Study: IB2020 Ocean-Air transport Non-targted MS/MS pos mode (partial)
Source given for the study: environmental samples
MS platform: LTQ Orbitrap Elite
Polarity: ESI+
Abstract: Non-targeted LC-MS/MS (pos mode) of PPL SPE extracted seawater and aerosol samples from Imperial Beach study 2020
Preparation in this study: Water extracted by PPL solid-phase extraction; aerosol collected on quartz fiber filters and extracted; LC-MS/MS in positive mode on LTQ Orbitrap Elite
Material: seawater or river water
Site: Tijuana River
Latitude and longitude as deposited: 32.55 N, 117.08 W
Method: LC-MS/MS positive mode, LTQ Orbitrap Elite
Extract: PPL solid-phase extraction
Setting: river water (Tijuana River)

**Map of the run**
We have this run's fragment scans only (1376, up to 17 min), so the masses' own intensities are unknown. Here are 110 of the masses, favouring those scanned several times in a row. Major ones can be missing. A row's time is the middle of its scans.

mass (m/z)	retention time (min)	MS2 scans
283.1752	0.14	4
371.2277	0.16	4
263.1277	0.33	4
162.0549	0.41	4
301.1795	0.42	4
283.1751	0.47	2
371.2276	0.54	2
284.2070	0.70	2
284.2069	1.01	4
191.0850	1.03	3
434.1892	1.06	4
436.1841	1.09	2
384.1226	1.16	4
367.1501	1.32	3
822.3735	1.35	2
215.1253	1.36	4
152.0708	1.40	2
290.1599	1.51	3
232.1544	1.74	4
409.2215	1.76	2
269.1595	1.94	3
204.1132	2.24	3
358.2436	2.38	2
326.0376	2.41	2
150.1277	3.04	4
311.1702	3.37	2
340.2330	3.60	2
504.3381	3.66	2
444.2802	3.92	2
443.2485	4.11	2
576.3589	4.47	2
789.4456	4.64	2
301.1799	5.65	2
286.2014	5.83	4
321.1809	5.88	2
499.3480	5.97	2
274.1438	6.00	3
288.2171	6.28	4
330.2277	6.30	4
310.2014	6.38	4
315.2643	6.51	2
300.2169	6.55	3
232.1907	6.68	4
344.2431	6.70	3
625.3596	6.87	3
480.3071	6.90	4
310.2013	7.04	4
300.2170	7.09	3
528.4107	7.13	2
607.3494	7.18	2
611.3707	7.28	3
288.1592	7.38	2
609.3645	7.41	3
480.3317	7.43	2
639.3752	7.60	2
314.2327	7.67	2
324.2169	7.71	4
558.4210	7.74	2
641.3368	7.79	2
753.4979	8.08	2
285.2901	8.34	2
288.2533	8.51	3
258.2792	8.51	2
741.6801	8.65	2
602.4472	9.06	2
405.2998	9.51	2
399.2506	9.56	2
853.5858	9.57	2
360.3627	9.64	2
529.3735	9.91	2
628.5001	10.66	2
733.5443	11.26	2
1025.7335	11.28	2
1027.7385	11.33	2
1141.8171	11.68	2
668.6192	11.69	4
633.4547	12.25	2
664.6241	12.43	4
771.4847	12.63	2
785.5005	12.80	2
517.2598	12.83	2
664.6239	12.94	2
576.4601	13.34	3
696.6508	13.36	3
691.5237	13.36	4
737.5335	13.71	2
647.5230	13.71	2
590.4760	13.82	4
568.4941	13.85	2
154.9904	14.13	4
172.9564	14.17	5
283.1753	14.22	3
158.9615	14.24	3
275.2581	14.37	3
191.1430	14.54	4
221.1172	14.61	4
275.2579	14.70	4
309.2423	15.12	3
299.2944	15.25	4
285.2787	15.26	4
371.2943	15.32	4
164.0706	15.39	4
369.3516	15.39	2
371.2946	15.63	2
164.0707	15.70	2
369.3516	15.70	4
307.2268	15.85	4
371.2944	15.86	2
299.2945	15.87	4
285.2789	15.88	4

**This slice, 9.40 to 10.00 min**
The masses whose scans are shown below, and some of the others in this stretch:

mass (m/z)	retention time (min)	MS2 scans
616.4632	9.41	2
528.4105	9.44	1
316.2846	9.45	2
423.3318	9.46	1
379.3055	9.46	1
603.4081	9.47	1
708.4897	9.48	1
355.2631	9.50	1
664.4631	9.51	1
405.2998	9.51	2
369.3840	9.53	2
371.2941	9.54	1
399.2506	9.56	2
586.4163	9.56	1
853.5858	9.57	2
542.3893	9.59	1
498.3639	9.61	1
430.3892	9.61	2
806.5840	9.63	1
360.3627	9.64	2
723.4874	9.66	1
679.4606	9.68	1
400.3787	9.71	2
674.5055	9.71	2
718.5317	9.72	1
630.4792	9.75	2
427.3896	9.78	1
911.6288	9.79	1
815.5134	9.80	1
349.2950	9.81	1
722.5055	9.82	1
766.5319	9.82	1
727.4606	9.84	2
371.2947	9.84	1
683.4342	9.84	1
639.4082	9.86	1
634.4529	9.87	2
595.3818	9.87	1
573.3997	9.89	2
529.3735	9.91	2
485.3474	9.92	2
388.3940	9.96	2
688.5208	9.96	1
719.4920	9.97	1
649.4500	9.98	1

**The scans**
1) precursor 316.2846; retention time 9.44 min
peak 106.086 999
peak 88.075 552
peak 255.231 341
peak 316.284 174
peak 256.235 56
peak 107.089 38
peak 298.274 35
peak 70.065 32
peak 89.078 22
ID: Ion C18H38NO3+, likely [M+H]+ of C18H37NO3; structure open. Confidence 1.00. Class: Fatty Acyls.
Fragment ions:
- 316.284 precursor
- 255.231 C16H31O2+ (loss of C2H7NO)
- 106.086 C4H12NO2+
- 88.075 C4H10NO+
Structure candidates for C18H37NO3 [M+H]+, most likely first:
- N,N-bis(2-hydroxyethyl)tetradecanamide, CCCCCCCCCCCCCC(=O)N(CCO)CCO, p=0.50
- something else, p=0.50

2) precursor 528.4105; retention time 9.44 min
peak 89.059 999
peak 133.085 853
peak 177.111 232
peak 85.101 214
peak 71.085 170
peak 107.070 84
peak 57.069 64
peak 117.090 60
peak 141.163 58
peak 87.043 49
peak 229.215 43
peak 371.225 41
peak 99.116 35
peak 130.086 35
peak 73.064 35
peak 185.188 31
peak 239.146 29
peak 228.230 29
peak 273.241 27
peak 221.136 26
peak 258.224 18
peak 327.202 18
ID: Likely CCCCCCCCCCOCCOCCOCCOCCOCCOCCOCCOCCO or a close isomer (C26H54O9, [M+NH4]+). Confidence 0.70. Class: Organooxygen compounds.
Fragment ions:
- 371.225 C16H35O9+ (loss of C10H23N)
- 229.215 C14H29O2+
- 177.111 C8H17O4+
- 141.163 C10H21+
- 133.085 C6H13O3+
- 117.090 C6H13O2+
- 107.070 C4H11O3+
- 89.059 C4H9O2+
- 87.043 C4H7O2+
- 85.101 C6H13+
- 71.085 C5H11+
- 57.069 C4H9+

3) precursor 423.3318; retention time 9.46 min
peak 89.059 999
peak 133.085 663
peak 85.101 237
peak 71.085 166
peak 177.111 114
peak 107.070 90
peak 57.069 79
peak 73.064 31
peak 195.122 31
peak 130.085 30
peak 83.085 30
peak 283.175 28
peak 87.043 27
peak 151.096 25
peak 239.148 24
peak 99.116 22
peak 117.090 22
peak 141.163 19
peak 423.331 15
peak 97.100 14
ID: Tentatively CCCCCCCCCCOCCOCCOCCOCCOCCOCCO or a related isomer (C22H46O7, [M+H]+). Confidence 0.60. Class: Organooxygen compounds.
Fragment ions:
- 423.331 precursor
- 177.111 C8H17O4+
- 133.085 C6H13O3+
- 107.070 C4H11O3+
- 89.059 C4H9O2+
- 85.101 C6H13+
- 71.085 C5H11+
- 57.069 C4H9+

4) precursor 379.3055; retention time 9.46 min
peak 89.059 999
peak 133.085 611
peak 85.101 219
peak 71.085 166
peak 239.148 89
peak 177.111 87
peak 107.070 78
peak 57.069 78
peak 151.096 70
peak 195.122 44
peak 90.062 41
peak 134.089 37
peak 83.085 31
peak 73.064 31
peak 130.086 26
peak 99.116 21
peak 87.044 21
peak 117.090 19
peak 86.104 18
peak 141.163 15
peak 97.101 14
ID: Tentatively 2-[2-[2-[2-(2-decoxyethoxy)ethoxy]ethoxy]ethoxy]ethanol, CCCCCCCCCCOCCOCCOCCOCCOCCO or a related isomer (C20H42O6, [M+H]+). Confidence 0.63. Class: Organooxygen compounds.
Fragment ions:
- 239.148 C10H23O6+ (loss of C10H20)
- 195.122 C8H19O5+ (loss of C12H24O)
- 177.111 C8H17O4+
- 151.096 C6H15O4+
- 133.085 C6H13O3+
- 107.070 C4H11O3+
- 89.059 C4H9O2+
- 85.101 C6H13+
- 71.085 C5H11+
- 57.069 C4H9+

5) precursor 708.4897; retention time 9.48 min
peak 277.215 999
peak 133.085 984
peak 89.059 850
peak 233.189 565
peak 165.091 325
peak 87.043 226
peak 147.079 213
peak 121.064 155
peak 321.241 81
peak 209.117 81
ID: [M+NH4]+ of C36H66O12; best candidate, uncertain: Octoxynol-11, CC(C)(C)CC(C)(C)c1ccc(OCCOCCOCCOCCOCCOCCOCCOCCOCCOCCOCCO)cc1. Confidence 0.56.
Fragment ions:
- 321.241 C20H33O3+
- 277.215 C18H29O2+
- 233.189 C16H25O+
- 165.091 C10H13O2+
- 147.079 C10H11O+
- 133.085 C6H13O3+
- 121.064 C8H9O+
- 89.059 C4H9O2+
- 87.043 C4H7O2+
Structure candidates for C36H66O12 [M+NH4]+, most likely first:
- Octoxynol-11, CC(C)(C)CC(C)(C)c1ccc(OCCOCCOCCOCCOCCOCCOCCOCCOCCOCCOCCO)cc1, p=0.56
- CCCCCCCCc1ccc(OCCOCCOCCOCCOCCOCCOCCOCCOCCOCCOCCO)cc1, p=0.08
- something else, p=0.36

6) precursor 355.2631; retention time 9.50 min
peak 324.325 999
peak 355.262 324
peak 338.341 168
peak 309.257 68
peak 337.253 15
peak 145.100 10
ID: Ion formula probably C24H35O2+. This scan alone may not settle the call. Much of the strong signal is not assigned to this ion.

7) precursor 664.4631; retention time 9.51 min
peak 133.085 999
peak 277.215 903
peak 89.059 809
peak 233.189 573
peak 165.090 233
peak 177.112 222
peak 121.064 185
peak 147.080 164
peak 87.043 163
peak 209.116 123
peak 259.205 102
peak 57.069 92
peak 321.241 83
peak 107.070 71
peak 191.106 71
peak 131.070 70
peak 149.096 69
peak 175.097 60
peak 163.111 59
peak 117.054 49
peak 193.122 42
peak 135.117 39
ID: Ion C34H66NO11+, likely [M+NH4]+ of C34H62O11; structure open. Confidence 0.97.
Fragment ions:
- 321.241 C20H33O3+
- 277.215 C18H29O2+
- 259.205 C18H27O+
- 233.189 C16H25O+
- 209.116 C12H17O3+
- 193.122 C12H17O2+
- 191.106 C12H15O2+
- 177.112 C8H17O4+
- 165.090 C10H13O2+
- 163.111 C11H15O+
- 149.096 C10H13O+
- 147.080 C10H11O+
- 133.085 C6H13O3+
- 131.070 C6H11O3+
- 121.064 C8H9O+
- 117.054 C5H9O3+
- 107.070 C4H11O3+
- 89.059 C4H9O2+
- 87.043 C4H7O2+
- 57.069 C4H9+
Structure candidates for C34H62O11 [M+NH4]+, most likely first:
- Oxtoxynol-10, CC(C)(C)CC(C)(C)c1ccc(OCCOCCOCCOCCOCCOCCOCCOCCOCCOCCO)cc1, p=0.48
- CCCCCCCCc1ccc(OCCOCCOCCOCCOCCOCCOCCOCCOCCOCCO)cc1, p=0.10
- something else, p=0.42

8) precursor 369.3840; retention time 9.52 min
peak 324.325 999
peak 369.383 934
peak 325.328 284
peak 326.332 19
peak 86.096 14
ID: Likely Stearamidopropyl dimethylamine, CCCCCCCCCCCCCCCCCC(=O)NCCCN(C)C or a close isomer (C23H48N2O, [M+H]+). Confidence 0.80. Class: Fatty Acyls.
Fragment ions:
- 369.383 precursor
- 324.325 C21H42NO+ (loss of C2H7N)

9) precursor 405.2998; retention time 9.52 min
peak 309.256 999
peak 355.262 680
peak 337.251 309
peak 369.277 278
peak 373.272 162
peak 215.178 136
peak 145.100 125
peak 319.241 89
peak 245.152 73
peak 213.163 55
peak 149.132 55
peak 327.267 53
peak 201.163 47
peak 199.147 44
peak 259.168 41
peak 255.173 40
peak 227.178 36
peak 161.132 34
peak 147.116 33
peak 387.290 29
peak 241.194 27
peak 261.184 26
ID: [M+H]+, C25H40O4, C12CCC3C(CC(=O)C4(C)C(C(C)CCC(=O)OC)CCC34)C1(C)CCC(O)C2, methyl (3alpha)-3-hydroxy-12-oxocholan-24-oate [level 2]. Class: Lipids and lipid-like molecules > Steroids and steroid derivatives.
Fragment ions:
- 373.272 C24H37O3+ (loss of CH4O)
- 369.277 C25H37O2+ (loss of 2 H2O)
- 355.262 C24H35O2+
- 337.251 C24H33O+
- 327.267 C23H35O+ (loss of C2H6O3)
- 319.241 C24H31+
- 309.256 C23H33+
- 259.168 C17H23O2+ (loss of C8H18O2)
- 245.152 C16H21O2+ (loss of C9H20O2)
- 241.194 C18H25+ (loss of C7H16O4)
- 227.178 C17H23+ (loss of C8H18O4)
- 215.178 C16H23+ (loss of C9H18O4)
- 213.163 C16H21+ (loss of C9H20O4)
- 201.163 C15H21+
- 199.147 C15H19+
- 161.132 C12H17+
- 149.132 C11H17+
- 147.116 C11H15+
- 145.100 C11H13+

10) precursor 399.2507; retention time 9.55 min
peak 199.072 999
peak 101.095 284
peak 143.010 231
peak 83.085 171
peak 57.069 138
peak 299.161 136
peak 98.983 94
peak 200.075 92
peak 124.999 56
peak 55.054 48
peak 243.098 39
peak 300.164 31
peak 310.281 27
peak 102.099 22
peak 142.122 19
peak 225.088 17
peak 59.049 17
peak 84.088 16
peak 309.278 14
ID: Tri(butoxyethyl)phosphate, C18H39O7P, [M+H]+, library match (level 2). SMILES CCCCOCCOP(=O)(OCCOCCCC)OCCOCCCC. (Organic acids and derivatives / Organic phosphoric acids and derivatives).
Fragment ions:
- 299.161 C12H28O6P+ (loss of C6H12O)
- 243.098 C8H20O6P+ (loss of C10H20O)
- 225.088 C8H18O5P+ (loss of C10H22O2)
- 199.072 C6H16O5P+
- 143.010 C2H8O5P+
- 124.999 C2H6O4P+
- 101.095 C6H13O+
- 98.983 H4O4P+
- 83.085 C6H11+
- 59.049 C3H7O+
- 57.069 C4H9+

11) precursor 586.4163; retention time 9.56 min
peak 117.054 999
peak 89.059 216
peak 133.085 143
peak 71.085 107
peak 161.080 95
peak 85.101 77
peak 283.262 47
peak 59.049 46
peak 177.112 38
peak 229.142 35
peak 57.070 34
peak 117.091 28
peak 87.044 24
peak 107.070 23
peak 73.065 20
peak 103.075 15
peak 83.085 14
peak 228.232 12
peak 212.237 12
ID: Ion C28H60NO11+, likely [M+NH4]+ of C28H56O11; structure open. Confidence 0.96. Class: Carboxylic acids and derivatives.
Fragment ions:
- 283.262 C18H35O2+
- 161.080 C7H13O4+
- 133.085 C6H13O3+
- 117.054 C5H9O3+
- 89.059 C4H9O2+
- 85.101 C6H13+
- 71.085 C5H11+
- 59.049 C3H7O+
Structure candidates for C28H56O11 [M+NH4]+, most likely first:
- CCCCCCCCCOCCOCCOCCOCCOCCOCCOCCOCCOCC(=O)OC (in silico), p=0.22
- something else, p=0.78

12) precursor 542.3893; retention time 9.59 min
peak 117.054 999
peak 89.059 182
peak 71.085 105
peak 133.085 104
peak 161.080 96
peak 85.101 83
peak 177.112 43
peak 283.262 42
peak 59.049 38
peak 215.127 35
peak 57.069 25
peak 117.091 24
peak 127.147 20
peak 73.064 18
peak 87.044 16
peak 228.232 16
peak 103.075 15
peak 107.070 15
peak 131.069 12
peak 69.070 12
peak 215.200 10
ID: Ion C26H56NO10+, likely [M+NH4]+ of C26H52O10; structure open. Confidence 0.98. Class: Carboxylic acids and derivatives.
Fragment ions:
- 283.262 C18H35O2+
- 177.112 C8H17O4+
- 161.080 C7H13O4+
- 133.085 C6H13O3+
- 117.054 C5H9O3+
- 89.059 C4H9O2+
- 85.101 C6H13+
- 71.085 C5H11+
Structure candidates for C26H52O10 [M+NH4]+, most likely first:
- CCCCCCCCCOCCOCCOCCOCCOCCOCCOCCOCC(=O)OC (in silico), p=0.22
- something else, p=0.78

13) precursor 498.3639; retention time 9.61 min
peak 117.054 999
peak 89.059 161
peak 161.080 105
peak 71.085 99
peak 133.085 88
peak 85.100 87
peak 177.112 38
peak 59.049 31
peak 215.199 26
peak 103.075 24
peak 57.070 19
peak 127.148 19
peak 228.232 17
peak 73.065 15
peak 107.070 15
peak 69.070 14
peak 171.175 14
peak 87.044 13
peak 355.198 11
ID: Ion C24H52NO9+, likely [M+NH4]+ of C24H48O9; structure open. Confidence 0.99. Class: Carboxylic acids and derivatives.
Fragment ions:
- 161.080 C7H13O4+
- 133.085 C6H13O3+
- 117.054 C5H9O3+
- 89.059 C4H9O2+
- 85.100 C6H13+
- 71.085 C5H11+
Structure candidates for C24H48O9 [M+NH4]+, most likely first:
- CCCCCCCCCOCCOCCOCCOCCOCCOCCOCC(=O)OC (in silico), p=0.22
- something else, p=0.78

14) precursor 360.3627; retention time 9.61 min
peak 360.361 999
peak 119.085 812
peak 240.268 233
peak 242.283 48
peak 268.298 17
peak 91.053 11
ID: The ion is C25H46N+. Confidence 1.00. Class: Benzene and substituted derivatives.
Fragment ions:
- 360.361 precursor
- 242.283 C16H36N+ (loss of C9H10)
- 240.268 C16H34N+ (loss of C9H12)
- 119.085 C9H11+

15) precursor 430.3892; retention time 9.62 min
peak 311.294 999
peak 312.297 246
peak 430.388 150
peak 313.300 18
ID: Tentatively bis(2-hydroxyethyl)-methyl-(2-octadecanoyloxyethyl)azanium, CCCCCCCCCCCCCCCCCC(=O)OCC[N+](C)(CCO)CCO or a related isomer (C25H52NO4, [M]+). Confidence 0.62.
Fragment ions:
- 430.388 precursor
- 311.294 C20H39O2+ (loss of C5H13NO2)

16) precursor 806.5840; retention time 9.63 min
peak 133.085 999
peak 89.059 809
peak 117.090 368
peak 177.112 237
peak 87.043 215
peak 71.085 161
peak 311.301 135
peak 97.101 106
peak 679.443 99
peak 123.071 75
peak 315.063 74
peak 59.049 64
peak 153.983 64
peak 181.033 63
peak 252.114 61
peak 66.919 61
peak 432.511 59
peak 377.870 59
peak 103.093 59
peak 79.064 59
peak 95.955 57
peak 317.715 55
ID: Tentatively CCCCCCCCCCCOCCOCCOCCOCCOCCOCCOCCOCCOCCOCCOCCOCCOCCOCCO or a related isomer (C39H80O15, [M+NH4]+). Confidence 0.51. Class: Organooxygen compounds.
Fragment ions:
- 181.033 C5H9O7+
- 177.112 C8H17O4+
- 133.085 C6H13O3+
- 117.090 C6H13O2+
- 97.101 C7H13+
- 89.059 C4H9O2+
- 87.043 C4H7O2+
- 71.085 C5H11+
- 59.049 C3H7O+
Structure candidates for C39H80O15 [M+NH4]+, most likely first:
- CCCCCCCCCCCOCCOCCOCCOCCOCCOCCOCCOCCOCCOCCOCCOCCOCCOCCO, p=0.39
- something else, p=0.61

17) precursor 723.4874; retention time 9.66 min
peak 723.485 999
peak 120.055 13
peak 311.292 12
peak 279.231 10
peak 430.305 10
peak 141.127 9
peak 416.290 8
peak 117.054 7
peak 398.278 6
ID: The ion is C35H72NaO13+. This ion alone may not settle the call.

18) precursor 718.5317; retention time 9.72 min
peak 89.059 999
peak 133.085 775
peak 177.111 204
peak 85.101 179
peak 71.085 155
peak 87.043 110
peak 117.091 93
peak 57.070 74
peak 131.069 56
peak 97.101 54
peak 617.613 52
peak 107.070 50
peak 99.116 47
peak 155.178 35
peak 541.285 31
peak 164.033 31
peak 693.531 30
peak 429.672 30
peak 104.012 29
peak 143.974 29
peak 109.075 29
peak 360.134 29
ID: Ion C35H76NO13+, likely [M+NH4]+ of C35H72O13; structure open. Confidence 0.97. Class: Organooxygen compounds.
Fragment ions:
- 177.111 C8H17O4+
- 133.085 C6H13O3+
- 131.069 C6H11O3+
- 117.091 C6H13O2+
- 107.070 C4H11O3+
- 99.116 C7H15+
- 97.101 C7H13+
- 89.059 C4H9O2+
- 87.043 C4H7O2+
- 85.101 C6H13+
- 71.085 C5H11+
- 57.070 C4H9+
Structure candidates for C35H72O13 [M+NH4]+, most likely first:
- CCCCCCCCCCCOCCOCCOCCOCCOCCOCCOCCOCCOCCOCCOCCOCCO, p=0.48
- something else, p=0.52

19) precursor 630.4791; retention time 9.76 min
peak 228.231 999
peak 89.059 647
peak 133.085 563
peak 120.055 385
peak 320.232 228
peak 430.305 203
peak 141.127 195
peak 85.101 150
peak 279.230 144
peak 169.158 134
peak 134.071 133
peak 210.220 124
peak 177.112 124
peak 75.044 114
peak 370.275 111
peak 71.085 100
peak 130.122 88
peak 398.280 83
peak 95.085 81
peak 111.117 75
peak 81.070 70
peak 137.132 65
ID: The ion is C31H68NO11+. Confidence 0.96. Class: Organooxygen compounds.
Fragment ions:
- 320.232 C20H32O3+•
- 279.230 C18H31O2+
- 228.231 C14H30NO+
- 210.220 C14H28N+
- 177.112 C8H17O4+
- 169.158 C11H21O+
- 141.127 C9H17O+
- 137.132 C10H17+
- 133.085 C6H13O3+
- 111.117 C8H15+
- 95.085 C7H11+
- 89.059 C4H9O2+
- 85.101 C6H13+
- 81.070 C6H9+
- 75.044 C3H7O2+
- 71.085 C5H11+

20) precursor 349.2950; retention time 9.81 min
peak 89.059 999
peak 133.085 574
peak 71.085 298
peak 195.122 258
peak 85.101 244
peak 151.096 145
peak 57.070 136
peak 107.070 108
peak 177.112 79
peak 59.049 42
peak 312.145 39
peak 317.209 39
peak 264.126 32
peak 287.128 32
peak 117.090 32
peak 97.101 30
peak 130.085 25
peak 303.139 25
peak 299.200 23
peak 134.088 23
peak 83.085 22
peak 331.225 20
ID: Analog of 3,6,9,12-Tetraoxatetracosan-1-ol (CCCCCCCCCCCCOCCOCCOCCOCCO); mass difference -14.0157, -CH2. Likely C19H40O5, observed as [M+H]+. Suggests one CH2 fewer (demethylated form or lower homolog). The scaffold is a hypothesis.
Fragment ions:
- 195.122 C8H19O5+ (loss of C11H22)
- 151.096 C6H15O4+ (loss of C13H26O)
- 117.090 C6H13O2+
- 107.070 C4H11O3+
- 97.101 C7H13+
- 85.101 C6H13+
- 83.085 C6H11+
- 71.085 C5H11+
- 59.049 C3H7O+
- 57.070 C4H9+

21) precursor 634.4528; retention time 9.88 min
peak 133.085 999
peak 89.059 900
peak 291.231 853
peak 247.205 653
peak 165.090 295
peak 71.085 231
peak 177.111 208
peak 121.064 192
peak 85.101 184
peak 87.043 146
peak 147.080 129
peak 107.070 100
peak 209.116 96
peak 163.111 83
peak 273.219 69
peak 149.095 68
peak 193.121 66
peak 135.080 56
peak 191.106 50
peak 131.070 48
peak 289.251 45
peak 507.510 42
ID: C33H60O10, seen as [M+NH4]+. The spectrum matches Nonoxynol-9, CCCCCCCCCc1ccc(OCCOCCOCCOCCOCCOCCOCCOCCOCCO)cc1 (MSI level 2). (Benzenoids / Phenol ethers).
Fragment ions:
- 291.231 C19H31O2+ (piece *CCOCCOc1ccc(CCCCCCCCC)cc1)
- 273.219 C19H29O+
- 247.205 C17H27O+ (piece *CCOc1ccc(CCCCCCCCC)cc1)
- 209.116 C12H17O3+
- 193.121 C12H17O2+
- 191.106 C12H15O2+
- 177.111 C8H17O4+ (piece *CCOCCOCCOCCO)
- 165.090 C10H13O2+
- 163.111 C11H15O+
- 149.095 C10H13O+
- 147.080 C10H11O+
- 135.080 C9H11O+
- 133.085 C6H13O3+ (piece *CCOCCOCCO)
- 131.070 C6H11O3+
- 121.064 C8H9O+
- 107.070 C4H11O3+ (piece *OCCOCCO)
- 89.059 C4H9O2+ (piece *CCOCCO)
- 87.043 C4H7O2+
- 85.101 C6H13+ (piece *CCCCCC)
- 71.085 C5H11+ (piece *CCCCC)

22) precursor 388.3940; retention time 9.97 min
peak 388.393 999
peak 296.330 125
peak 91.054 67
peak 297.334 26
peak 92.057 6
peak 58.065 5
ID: [M]+ of C27H50N: N-Benzyldimethylstearyl ammonium, CCCCCCCCCCCCCCCCCC[N+](C)(C)Cc1ccccc1, or an isomer much like it. Confidence 0.96. Class: Benzene and substituted derivatives.
Fragment ions:
- 388.393 precursor
- 296.330 C20H42N+ (loss of C7H8)
- 91.054 C7H7+
- 58.065 C3H8N+

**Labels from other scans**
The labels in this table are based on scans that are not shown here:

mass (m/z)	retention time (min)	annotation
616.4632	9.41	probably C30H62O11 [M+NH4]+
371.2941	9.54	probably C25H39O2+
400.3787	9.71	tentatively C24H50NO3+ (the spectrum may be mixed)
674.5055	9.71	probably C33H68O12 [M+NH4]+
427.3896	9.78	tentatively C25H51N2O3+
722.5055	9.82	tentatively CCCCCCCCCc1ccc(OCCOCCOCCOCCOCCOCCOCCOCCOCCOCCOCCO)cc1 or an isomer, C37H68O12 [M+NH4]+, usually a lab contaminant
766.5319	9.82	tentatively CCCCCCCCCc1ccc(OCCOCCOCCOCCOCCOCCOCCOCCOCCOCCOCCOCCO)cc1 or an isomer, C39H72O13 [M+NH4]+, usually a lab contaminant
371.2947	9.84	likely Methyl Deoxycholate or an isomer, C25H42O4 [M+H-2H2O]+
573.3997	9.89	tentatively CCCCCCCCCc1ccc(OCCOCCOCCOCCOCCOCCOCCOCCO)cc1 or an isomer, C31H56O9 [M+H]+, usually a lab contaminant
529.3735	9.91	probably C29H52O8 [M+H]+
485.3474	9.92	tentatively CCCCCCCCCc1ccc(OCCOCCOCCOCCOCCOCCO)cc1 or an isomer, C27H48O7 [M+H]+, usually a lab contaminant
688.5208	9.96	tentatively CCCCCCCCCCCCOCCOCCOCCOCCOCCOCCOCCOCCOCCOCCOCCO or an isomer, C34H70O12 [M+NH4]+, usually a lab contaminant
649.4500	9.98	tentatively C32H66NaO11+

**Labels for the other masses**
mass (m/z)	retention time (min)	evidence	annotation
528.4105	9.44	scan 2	likely CCCCCCCCCCOCCOCCOCCOCCOCCOCCOCCOCCO or an isomer, C26H54O9 [M+NH4]+, usually a lab contaminant
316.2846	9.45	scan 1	probably C18H37NO3 [M+H]+
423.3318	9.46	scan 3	tentatively CCCCCCCCCCOCCOCCOCCOCCOCCOCCO or an isomer, C22H46O7 [M+H]+, usually a lab contaminant
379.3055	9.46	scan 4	tentatively 2-[2-[2-[2-(2-decoxyethoxy)ethoxy]ethoxy]ethoxy]ethanol or an isomer, C20H42O6 [M+H]+, usually a lab contaminant
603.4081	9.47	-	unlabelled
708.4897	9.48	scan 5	tentatively Octoxynol-11, C36H66O12 [M+NH4]+, usually a lab contaminant
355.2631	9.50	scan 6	tentatively C24H35O2+ (the spectrum may be mixed)
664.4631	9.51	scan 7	probably C34H62O11 [M+NH4]+
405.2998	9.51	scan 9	putatively methyl (3alpha)-3-hydroxy-12-oxocholan-24-oate, C25H40O4 [M+H]+
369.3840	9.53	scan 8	likely Stearamidopropyl dimethylamine or an isomer, C23H48N2O [M+H]+, usually a lab contaminant
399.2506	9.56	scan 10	putatively Tri(butoxyethyl)phosphate, C18H39O7P [M+H]+, usually a lab contaminant
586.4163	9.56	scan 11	probably C28H56O11 [M+NH4]+
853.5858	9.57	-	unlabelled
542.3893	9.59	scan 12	probably C26H52O10 [M+NH4]+
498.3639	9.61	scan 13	probably C24H48O9 [M+NH4]+
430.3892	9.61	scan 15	tentatively bis(2-hydroxyethyl)-methyl-(2-octadecanoyloxyethyl)azanium or an isomer, C25H52NO4 [M]+, usually a lab contaminant
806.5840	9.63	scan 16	tentatively CCCCCCCCCCCOCCOCCOCCOCCOCCOCCOCCOCCOCCOCCOCCOCCOCCOCCO or an isomer, C39H80O15 [M+NH4]+, usually a lab contaminant
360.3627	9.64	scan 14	C25H46N+
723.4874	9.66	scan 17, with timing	probably [M+Na]+ of the molecule that gives 718.5317 (C35H72O13)
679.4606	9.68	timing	probably [M+Na]+ of the molecule that gives 674.5055 (C33H68O12)
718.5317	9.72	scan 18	probably C35H72O13 [M+NH4]+
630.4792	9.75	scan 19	C31H68NO11+
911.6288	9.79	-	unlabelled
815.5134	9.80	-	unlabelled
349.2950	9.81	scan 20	probably C19H40O5 [M+H]+
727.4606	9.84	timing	probably [M+Na]+ of the molecule that gives 722.5055 (C37H68O12), usually a lab contaminant
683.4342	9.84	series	probably an ethoxylated polymer, one of a series with steps of C2H4O
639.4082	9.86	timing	probably [M+Na]+ of the molecule that gives 634.4529 (putatively Nonoxynol-9), usually a lab contaminant
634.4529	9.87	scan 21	putatively Nonoxynol-9, C33H60O10 [M+NH4]+, usually a lab contaminant
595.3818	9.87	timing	probably [M+Na]+ of the molecule that gives 573.3997 (tentatively CCCCCCCCCc1ccc(OCCOCCOCCOCCOCCOCCOCCOCCO)cc1 or an isomer), usually a lab contaminant
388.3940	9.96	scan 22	N-Benzyldimethylstearyl ammonium or an isomer, C27H50N [M]+, usually a lab contaminant
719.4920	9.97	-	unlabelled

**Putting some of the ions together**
- At 9.71 min, 2 masses probably come from one molecule, C33H68O12: 674.5055 [M+NH4]+ and 679.4606 [M+Na]+.
- At 9.72 min, 2 masses probably come from one molecule, C35H72O13: 718.5317 [M+NH4]+ and 723.4874 [M+Na]+.
- At 9.82 min, 2 masses probably come from one molecule, tentatively CCCCCCCCCc1ccc(OCCOCCOCCOCCOCCOCCOCCOCCOCCOCCOCCO)cc1 or an isomer (C37H68O12), usually a lab contaminant: 722.5055 [M+NH4]+ and 727.4606 [M+Na]+.
- At 9.87 min, 2 masses probably come from one molecule, putatively Nonoxynol-9 (C33H60O10), usually a lab contaminant: 634.4529 [M+NH4]+ and 639.4082 [M+Na]+.
- At 9.89 min, 2 masses probably come from one molecule, tentatively CCCCCCCCCc1ccc(OCCOCCOCCOCCOCCOCCOCCOCCO)cc1 or an isomer (C31H56O9), usually a lab contaminant: 573.3997 [M+H]+ and 595.3818 [M+Na]+.